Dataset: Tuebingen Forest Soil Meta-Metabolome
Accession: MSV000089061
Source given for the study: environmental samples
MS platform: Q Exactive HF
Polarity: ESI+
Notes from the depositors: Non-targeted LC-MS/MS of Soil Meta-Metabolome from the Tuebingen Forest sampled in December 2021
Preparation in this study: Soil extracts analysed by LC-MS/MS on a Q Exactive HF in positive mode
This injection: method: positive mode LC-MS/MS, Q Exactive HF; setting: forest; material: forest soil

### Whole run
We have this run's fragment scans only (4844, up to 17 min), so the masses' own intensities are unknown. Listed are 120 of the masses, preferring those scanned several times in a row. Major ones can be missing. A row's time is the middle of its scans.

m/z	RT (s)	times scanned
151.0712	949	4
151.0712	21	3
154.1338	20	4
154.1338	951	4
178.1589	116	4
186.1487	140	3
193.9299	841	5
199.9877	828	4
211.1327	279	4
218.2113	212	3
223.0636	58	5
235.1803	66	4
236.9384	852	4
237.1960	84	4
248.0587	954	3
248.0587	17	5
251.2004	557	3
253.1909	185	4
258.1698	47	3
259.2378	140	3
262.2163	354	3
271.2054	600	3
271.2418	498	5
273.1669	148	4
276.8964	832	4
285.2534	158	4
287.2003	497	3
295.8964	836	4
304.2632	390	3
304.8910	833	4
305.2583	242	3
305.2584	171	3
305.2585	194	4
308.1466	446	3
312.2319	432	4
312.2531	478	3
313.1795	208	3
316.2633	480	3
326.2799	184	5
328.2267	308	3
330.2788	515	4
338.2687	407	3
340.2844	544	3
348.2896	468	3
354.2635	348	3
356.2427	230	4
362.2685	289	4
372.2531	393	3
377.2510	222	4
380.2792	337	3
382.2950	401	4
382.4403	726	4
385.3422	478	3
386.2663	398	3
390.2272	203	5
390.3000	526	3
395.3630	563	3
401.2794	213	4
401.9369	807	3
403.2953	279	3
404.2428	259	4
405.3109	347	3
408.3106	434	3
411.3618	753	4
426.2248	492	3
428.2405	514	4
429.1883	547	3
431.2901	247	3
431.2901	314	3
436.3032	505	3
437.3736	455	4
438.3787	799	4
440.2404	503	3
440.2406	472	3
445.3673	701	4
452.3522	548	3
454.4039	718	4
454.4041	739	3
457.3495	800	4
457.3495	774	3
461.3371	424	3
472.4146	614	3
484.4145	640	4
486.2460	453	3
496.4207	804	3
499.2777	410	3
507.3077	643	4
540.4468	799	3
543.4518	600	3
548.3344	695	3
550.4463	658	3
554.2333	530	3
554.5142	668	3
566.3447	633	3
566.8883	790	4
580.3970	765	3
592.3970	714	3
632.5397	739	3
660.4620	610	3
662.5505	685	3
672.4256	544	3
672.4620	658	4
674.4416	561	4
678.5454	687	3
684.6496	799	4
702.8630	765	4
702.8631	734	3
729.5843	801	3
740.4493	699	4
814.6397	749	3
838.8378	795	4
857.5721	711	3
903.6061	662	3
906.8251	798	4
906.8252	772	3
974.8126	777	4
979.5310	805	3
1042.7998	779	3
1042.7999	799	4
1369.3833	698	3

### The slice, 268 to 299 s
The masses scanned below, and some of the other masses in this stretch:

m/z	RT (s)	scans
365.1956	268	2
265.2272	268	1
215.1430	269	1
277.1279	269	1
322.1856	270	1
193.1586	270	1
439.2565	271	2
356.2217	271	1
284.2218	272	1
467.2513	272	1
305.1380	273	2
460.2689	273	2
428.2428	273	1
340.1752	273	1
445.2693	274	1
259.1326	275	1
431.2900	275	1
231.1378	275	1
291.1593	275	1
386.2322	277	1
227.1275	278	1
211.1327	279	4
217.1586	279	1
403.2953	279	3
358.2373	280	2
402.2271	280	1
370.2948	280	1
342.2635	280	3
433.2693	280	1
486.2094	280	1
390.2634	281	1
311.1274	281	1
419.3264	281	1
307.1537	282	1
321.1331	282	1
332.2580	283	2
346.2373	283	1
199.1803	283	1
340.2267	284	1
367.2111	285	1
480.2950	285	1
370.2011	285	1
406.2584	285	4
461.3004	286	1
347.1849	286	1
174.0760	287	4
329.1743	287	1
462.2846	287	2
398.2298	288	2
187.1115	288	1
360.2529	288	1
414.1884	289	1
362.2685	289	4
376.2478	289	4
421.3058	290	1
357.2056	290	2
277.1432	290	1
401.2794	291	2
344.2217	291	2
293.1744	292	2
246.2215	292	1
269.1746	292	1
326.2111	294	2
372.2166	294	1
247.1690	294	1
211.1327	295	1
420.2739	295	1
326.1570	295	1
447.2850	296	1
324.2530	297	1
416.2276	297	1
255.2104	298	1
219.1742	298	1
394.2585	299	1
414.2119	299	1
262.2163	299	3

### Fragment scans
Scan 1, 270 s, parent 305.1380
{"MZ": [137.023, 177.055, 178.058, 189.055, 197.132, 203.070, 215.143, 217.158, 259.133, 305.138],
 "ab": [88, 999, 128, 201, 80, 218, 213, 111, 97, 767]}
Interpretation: Assigned product ions: 259.133 C16H19O3+, 217.158 C15H21O+, 215.143 C15H19O+, 203.070 C12H11O3+, 189.055 C11H9O3+, 177.055 C10H9O3+. C17H21O5+; most likely C17H20O5 as [M+H]+. No structure assigned. Confidence 0.84.
Candidates for C17H20O5 [M+H]+, with the chance of each: CC1(C(=O)O)CCCC2(C)c3ccc(O)c(O)c3C(=O)CC12 (in silico) 0.09; CC1(C(=O)O)CCCC2(C)c3cc(O)c(O)cc3C(=O)CC12 (in silico) 0.03; none of these 0.88

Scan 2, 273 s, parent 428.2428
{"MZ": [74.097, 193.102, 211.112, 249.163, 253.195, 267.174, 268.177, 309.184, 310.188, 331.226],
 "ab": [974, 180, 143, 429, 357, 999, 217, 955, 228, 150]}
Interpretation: Fragments: 309.184 C21H25O2+, 267.174 C19H23O+, 253.195 C19H25+, 249.163 C19H21+, 193.102 C15H13+, 74.097 C4H12N+. Ion formula probably C25H34NO5+. Confidence 0.59.

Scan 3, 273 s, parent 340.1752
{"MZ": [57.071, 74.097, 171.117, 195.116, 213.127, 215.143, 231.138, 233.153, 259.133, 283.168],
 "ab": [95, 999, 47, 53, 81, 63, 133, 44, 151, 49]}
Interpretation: Ion formula C17H26NO6+; adduct and structure open. Confidence 0.92.

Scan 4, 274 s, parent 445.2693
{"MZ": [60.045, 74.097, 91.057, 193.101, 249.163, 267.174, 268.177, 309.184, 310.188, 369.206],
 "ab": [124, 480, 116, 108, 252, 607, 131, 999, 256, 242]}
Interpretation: Assigned product ions: 309.184 C21H25O2+, 267.174 C19H23O+. Ion formula probably C25H37N2O5+. Confidence 0.56.

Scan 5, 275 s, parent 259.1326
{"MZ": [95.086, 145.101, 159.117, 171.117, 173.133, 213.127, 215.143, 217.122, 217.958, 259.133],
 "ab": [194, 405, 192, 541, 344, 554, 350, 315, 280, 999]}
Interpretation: Ion formula C16H19O3+; adduct and structure open. Confidence 0.99.

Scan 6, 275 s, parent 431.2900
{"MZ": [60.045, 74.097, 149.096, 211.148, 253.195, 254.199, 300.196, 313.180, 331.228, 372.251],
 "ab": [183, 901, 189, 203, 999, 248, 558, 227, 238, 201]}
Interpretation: Assigned ions: 253.195 C19H25+, 74.097 C4H12N+. Ion formula probably C25H39N2O4+. Confidence 0.66.

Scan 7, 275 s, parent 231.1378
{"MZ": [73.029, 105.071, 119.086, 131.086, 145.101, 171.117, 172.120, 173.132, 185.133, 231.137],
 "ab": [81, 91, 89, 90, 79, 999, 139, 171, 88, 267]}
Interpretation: Ion formula C15H19O2+; adduct and structure open. Confidence 1.00.

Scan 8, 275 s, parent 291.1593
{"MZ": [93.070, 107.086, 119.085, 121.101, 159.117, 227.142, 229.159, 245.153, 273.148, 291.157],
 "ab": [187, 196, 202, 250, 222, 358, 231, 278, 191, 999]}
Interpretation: Low-mass fragments fit 119.085 C9H11+, 107.086 C8H11+, 93.070 C7H9+.

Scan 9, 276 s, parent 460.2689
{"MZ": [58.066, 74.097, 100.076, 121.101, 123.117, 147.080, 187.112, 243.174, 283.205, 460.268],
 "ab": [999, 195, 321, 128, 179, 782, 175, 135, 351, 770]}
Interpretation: Ion formula probably C26H38NO6+. Confidence 0.65.

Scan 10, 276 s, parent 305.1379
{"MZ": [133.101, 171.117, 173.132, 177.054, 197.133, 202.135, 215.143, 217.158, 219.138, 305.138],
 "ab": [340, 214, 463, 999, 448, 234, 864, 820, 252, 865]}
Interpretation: Assigned product ions: 219.138 C14H19O2+, 217.158 C15H21O+, 215.143 C15H19O+, 197.133 C15H17+, 177.054 C10H9O3+, 171.117 C13H15+. C17H21O5+; most likely C17H20O5 as [M+H]+. No structure assigned. Confidence 0.81.
Candidates for C17H20O5 [M+H]+, with the chance of each: CC1(C(=O)O)CCCC2(C)c3ccc(O)c(O)c3C(=O)CC12 (in silico) 0.09; CC1(C(=O)O)CCCC2(C)c3cc(O)c(O)cc3C(=O)CC12 (in silico) 0.03; none of these 0.88

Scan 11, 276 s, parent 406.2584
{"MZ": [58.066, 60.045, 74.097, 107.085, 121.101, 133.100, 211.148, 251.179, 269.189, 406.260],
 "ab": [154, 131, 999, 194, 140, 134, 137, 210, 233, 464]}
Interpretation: Ion formula C23H36NO5+; adduct and structure open. Confidence 0.99.

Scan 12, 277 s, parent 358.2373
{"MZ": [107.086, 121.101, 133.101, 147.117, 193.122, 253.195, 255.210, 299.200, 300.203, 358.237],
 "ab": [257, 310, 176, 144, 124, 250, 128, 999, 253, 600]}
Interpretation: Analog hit: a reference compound | C=CC1(C)C=C2C(O)CC3C(C)(C(=O)O)CCCC3(C)C2CC1 | [M+CH3CN+H]+ | delta -2.0157 | -H2. (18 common, 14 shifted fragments) Formula C20H28O3, [M+CH3CN+H]+. The formula is firmer than the structure.

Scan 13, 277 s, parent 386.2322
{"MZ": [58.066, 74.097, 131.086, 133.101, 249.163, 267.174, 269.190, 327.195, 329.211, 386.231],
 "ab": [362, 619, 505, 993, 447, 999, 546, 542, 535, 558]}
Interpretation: Assigned ions: 329.211 C21H29O3+, 327.195 C21H27O3+, 269.190 C19H25O+, 267.174 C19H23O+, 249.163 C19H21+, 74.097 C4H12N+. Ion formula probably C23H32NO4+. Confidence 0.79.

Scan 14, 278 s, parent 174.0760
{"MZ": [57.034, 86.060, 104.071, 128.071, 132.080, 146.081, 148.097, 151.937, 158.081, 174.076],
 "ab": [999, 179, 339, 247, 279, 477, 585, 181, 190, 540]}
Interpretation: Assigned product ions: 146.081 C6H12NO3+, 57.034 C3H5O+. Ion formula C7H12NO4+; adduct and structure open. Confidence 0.98.

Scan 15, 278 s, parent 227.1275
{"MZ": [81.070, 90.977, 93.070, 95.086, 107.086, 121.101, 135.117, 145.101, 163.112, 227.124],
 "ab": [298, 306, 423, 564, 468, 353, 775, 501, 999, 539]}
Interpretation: Losses from the precursor: CH2O2 + H2O to 163.112, C5H8O4 to 95.086, C6H10O4 to 81.070. Ranked ion formulas (unconfirmed): C12H19O4+, score 0.74. The first would be C12H18O4 as [M+H]+. Assuming C12H19O4+: assigned product ions: 163.112 C11H15O+, 95.086 C7H11+.

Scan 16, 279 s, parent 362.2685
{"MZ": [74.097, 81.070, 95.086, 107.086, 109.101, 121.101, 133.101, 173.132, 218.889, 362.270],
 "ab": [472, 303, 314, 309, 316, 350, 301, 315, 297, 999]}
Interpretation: Assigned product ions: 109.101 C8H13+, 107.086 C8H11+, 95.086 C7H11+, 81.070 C6H9+. Ion formula C22H36NO3+; adduct and structure open. Confidence 1.00.

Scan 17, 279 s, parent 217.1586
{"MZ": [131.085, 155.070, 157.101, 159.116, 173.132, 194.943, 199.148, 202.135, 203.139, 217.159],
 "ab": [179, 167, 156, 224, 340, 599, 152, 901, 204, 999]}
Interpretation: Ion formula C15H21O+; adduct and structure open. Confidence 1.00.

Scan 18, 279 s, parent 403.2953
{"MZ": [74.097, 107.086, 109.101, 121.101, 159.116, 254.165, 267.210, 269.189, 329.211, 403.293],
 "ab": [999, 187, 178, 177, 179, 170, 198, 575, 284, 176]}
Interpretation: Ion formula C24H39N2O3+; adduct and structure open. Another ion of the same compound would help confirm this. Confidence 0.97.

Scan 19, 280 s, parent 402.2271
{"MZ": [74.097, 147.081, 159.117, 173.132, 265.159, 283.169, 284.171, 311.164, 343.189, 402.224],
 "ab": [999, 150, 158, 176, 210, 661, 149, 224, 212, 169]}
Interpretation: Losses from the precursor: C3H9NO2 to 311.164. Ion formula probably C23H32NO5+. Confidence 0.65.

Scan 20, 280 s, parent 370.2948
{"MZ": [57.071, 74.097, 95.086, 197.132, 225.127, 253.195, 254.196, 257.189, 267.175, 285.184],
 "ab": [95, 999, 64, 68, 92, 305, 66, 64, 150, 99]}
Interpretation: Ion formula C21H40NO4+; adduct and structure open. Confidence 0.99.

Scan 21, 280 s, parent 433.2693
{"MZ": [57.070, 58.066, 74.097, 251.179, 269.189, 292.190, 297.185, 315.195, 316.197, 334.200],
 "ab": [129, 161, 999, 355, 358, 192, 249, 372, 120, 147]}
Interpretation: Ion formula probably C24H37N2O5+. Another ion of the same compound would help confirm this. Confidence 0.82.

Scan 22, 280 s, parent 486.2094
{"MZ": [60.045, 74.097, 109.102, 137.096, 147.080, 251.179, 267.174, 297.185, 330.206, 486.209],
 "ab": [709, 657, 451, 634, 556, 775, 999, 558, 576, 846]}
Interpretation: Low-mass fragments fit 147.080 C10H11O+, 137.096 C9H13O+, 109.102 C8H13+.

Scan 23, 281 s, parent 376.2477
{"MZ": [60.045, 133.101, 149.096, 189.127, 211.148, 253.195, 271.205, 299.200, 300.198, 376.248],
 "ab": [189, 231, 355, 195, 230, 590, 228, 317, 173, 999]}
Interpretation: Assigned ions: 299.200 C20H27O2+, 271.205 C19H27O+, 253.195 C19H25+, 211.148 C16H19+, 189.127 C13H17O+, 149.096 C10H13O+. Ion formula C22H34NO4+; adduct and structure open. Confidence 1.00. Class: Prenol lipids.

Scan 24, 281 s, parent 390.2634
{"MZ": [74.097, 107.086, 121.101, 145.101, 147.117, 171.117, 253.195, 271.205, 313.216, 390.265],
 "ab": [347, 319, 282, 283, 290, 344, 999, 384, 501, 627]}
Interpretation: Ion formula C23H36NO4+; adduct and structure open. Confidence 0.99.

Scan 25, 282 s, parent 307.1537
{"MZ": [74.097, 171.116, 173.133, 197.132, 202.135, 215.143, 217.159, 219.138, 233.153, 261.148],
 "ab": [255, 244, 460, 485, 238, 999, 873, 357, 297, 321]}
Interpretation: C17H23O5+; most likely C17H22O5 as [M+H]+. No structure assigned. Confidence 0.94.
Candidates for C17H22O5 [M+H]+, with the chance of each: Tenulin, CC1CC2OC(=O)C3(C)C2C(OC3(C)O)C2(C)C(=O)C=CC12 0.24; CC1CCC23C4C(=O)OC2(C1)OC1OC(=O)C4C1(C)C3(C)C 0.08; CC12C(=O)OC3CC4C(=O)CCCC4C4(CCC1(O)OC4)C32 0.05; none of these 0.63

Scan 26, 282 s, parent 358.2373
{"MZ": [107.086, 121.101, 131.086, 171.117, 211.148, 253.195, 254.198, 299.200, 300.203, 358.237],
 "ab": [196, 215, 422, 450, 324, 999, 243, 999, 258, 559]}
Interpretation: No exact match. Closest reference: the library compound, C=CC1(C)C=C2C(O)CC3C(C)(C(=O)O)CCCC3(C)C2CC1 ([M+CH3CN+H]+ 360.2533), shifted by -2.0157 (-H2). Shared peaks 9, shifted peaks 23. That gives C20H28O3 ([M+CH3CN+H]+). Most simply two fewer hydrogens (one more ring or double bond), position undetermined. Treat the relationship as a lead only.

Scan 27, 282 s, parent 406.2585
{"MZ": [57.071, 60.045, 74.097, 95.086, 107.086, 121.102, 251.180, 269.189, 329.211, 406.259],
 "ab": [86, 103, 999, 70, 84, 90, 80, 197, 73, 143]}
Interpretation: Ion formula C23H36NO5+; adduct and structure open. Confidence 0.93.

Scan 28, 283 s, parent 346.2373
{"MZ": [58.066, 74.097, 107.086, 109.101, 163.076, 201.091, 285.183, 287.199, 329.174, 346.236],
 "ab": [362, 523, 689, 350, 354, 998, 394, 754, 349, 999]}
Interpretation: Assigned ions: 201.091 C13H13O2+, 163.076 C10H11O2+, 109.101 C8H13+, 107.086 C8H11+. Ion formula C21H32NO3+; adduct and structure open. Confidence 1.00.

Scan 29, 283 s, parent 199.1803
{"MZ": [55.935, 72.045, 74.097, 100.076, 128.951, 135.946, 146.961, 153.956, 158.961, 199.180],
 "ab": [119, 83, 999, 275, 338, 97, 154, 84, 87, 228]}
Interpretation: Fragments: 100.076 C5H10NO+, 74.097 C4H12N+, 72.045 C3H6NO+. C11H23N2O+; most likely C11H22N2O as [M+H]+. No structure assigned. Confidence 0.94. Class: Organic carbonic acids and derivatives.
Candidates for C11H22N2O [M+H]+, with the chance of each: 3-cyclohexyl-1,1-diethylurea, CCN(CC)C(=O)NC1CCCCC1 0.45; none of these 0.55

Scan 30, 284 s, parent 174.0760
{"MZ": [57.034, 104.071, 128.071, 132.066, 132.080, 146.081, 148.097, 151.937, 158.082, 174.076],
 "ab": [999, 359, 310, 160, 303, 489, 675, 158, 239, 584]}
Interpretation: Ion formula C7H12NO4+; adduct and structure open. Confidence 0.98.

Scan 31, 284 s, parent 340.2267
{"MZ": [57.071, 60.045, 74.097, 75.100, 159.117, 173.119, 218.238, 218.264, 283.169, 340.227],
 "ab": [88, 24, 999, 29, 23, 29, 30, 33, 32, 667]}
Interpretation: Assigned ions: 74.097 C4H12N+, 57.071 C4H9+. Ion formula C22H30NO2+; adduct and structure open. Confidence 0.94.

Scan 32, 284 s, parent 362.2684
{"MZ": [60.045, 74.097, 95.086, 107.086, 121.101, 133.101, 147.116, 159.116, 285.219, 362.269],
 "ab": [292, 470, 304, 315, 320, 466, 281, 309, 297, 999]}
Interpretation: Ion formula C22H36NO3+; adduct and structure open. Confidence 1.00.

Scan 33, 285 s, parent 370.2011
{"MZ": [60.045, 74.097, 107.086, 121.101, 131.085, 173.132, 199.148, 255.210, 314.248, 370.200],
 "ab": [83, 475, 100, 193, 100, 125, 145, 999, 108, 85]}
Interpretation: Ion formula C22H28NO4+; adduct and structure open. This scan alone may not settle the call. Confidence 0.90.

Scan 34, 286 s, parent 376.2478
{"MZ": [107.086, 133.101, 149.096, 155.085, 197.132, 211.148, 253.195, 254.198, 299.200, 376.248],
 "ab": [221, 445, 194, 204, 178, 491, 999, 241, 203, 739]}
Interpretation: Ion formula C22H34NO4+; adduct and structure open. Confidence 1.00. Class: Prenol lipids.

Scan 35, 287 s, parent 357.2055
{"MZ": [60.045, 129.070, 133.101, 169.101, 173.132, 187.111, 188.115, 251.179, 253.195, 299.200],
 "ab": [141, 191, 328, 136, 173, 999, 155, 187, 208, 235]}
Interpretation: Ion formula C22H29O4+; adduct and structure open. Confidence 0.96. Class: Prenol lipids.

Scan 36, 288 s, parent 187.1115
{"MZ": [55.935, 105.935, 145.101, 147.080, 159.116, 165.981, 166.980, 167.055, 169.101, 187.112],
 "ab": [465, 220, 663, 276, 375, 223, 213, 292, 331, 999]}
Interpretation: Losses from the precursor: H2O to 169.101. Fragments: 169.101 C13H13+, 147.080 C10H11O+. Ion formula probably C13H15O+.

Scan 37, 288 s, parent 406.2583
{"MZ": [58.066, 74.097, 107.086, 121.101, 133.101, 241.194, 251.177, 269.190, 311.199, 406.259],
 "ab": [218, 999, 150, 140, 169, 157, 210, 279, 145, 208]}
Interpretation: Ion formula C23H36NO5+; adduct and structure open. Confidence 0.99.

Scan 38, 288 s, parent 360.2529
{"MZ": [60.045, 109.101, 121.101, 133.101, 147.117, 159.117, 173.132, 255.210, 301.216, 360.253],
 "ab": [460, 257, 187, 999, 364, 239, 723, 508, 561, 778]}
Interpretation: C22H34NO3+; most likely C22H33NO3 as [M+H]+. No structure assigned. Confidence 0.96. Class: Prenol lipids.

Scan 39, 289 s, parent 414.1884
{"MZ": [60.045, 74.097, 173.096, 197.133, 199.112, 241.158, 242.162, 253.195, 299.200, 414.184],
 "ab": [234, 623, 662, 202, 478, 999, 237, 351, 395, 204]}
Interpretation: Unassigned.

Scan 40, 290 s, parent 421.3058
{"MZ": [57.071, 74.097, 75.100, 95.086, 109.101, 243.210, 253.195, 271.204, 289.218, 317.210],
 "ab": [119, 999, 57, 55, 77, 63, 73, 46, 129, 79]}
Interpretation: Ion formula C24H41N2O4+; adduct and structure open. Another ion of the same compound would help confirm this. Confidence 0.91.

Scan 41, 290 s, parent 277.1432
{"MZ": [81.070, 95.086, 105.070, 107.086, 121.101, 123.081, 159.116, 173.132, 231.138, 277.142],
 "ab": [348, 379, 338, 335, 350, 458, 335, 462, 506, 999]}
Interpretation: Losses from the precursor: CH2O2 to 231.138. Peaks explained: 231.138 C15H19O2+, 123.081 C8H11O+, 107.086 C8H11+, 105.070 C8H9+, 95.086 C7H11+, 81.070 C6H9+. Ion formula probably C16H21O4+. Confidence 0.88.

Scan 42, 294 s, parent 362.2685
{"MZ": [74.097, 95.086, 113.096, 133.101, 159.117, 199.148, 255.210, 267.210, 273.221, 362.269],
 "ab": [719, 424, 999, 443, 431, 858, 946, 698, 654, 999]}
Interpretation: Ion formula C22H36NO3+; adduct and structure open. Confidence 1.00.

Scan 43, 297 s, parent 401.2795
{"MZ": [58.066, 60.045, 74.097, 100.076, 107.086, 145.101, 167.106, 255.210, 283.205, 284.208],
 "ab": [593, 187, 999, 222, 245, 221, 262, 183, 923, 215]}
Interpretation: Ion formula probably C24H37N2O3+. Another ion of the same compound would help confirm this. Confidence 0.85.

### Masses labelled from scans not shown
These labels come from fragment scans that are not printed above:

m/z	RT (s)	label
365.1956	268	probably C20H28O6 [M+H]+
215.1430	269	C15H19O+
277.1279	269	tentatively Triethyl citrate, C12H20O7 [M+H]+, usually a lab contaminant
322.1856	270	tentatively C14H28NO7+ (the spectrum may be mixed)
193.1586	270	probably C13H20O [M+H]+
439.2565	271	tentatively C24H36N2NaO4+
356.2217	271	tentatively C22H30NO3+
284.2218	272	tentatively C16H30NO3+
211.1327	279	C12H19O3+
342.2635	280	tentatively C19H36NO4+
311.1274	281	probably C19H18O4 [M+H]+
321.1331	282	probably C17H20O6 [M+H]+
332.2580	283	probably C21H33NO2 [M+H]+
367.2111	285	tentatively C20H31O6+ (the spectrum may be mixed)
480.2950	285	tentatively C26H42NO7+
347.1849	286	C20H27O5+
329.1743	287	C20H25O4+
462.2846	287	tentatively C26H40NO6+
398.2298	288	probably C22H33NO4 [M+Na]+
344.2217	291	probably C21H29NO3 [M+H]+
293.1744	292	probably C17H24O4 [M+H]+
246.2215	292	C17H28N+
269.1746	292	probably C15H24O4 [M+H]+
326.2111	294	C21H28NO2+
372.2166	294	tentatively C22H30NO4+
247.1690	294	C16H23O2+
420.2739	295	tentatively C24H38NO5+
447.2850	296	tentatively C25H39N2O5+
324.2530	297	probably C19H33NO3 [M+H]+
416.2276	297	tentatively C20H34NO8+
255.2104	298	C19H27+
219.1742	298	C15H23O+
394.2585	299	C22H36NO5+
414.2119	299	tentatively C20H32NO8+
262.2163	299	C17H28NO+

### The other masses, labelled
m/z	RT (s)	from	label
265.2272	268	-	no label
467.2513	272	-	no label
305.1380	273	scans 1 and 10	probably C17H20O5 [M+H]+
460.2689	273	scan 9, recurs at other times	tentatively C26H38NO6+ (perhaps background, or a peak's tail)
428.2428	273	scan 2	tentatively C25H34NO5+
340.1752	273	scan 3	C17H26NO6+
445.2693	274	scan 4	tentatively C25H37N2O5+
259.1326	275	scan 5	C16H19O3+
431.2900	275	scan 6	tentatively C25H39N2O4+
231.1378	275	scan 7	C15H19O2+
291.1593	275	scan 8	no label
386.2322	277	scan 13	tentatively C23H32NO4+
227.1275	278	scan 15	no label
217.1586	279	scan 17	C15H21O+
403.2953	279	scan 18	probably C24H39N2O3+
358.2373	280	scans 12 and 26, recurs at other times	probably C20H28O3 [M+CH3CN+H]+ (perhaps background, or a peak's tail)
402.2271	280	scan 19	tentatively C23H32NO5+
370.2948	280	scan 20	C21H40NO4+
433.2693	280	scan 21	tentatively C24H37N2O5+
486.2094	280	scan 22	no label
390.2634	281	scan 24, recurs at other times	C23H36NO4+ (perhaps background, or a peak's tail)
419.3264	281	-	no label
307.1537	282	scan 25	probably C17H22O5 [M+H]+
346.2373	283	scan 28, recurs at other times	C21H32NO3+ (perhaps background, or a peak's tail)
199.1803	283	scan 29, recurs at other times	probably C11H22N2O [M+H]+ (perhaps background, or a peak's tail)
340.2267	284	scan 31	C22H30NO2+
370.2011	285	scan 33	probably C22H28NO4+
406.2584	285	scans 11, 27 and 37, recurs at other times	C23H36NO5+ (perhaps background, or a peak's tail)
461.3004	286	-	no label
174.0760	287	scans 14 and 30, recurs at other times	C7H12NO4+ (perhaps background, or a peak's tail)
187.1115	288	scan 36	tentatively C13H15O+
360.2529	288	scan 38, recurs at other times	probably C22H33NO3 [M+H]+ (perhaps background, or a peak's tail)
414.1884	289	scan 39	no label
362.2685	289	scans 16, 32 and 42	C22H36NO3+
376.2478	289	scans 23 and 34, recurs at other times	C22H34NO4+ (perhaps background, or a peak's tail)
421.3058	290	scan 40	probably C24H41N2O4+
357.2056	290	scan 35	C22H29O4+
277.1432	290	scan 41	tentatively C16H21O4+
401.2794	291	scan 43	tentatively C24H37N2O3+
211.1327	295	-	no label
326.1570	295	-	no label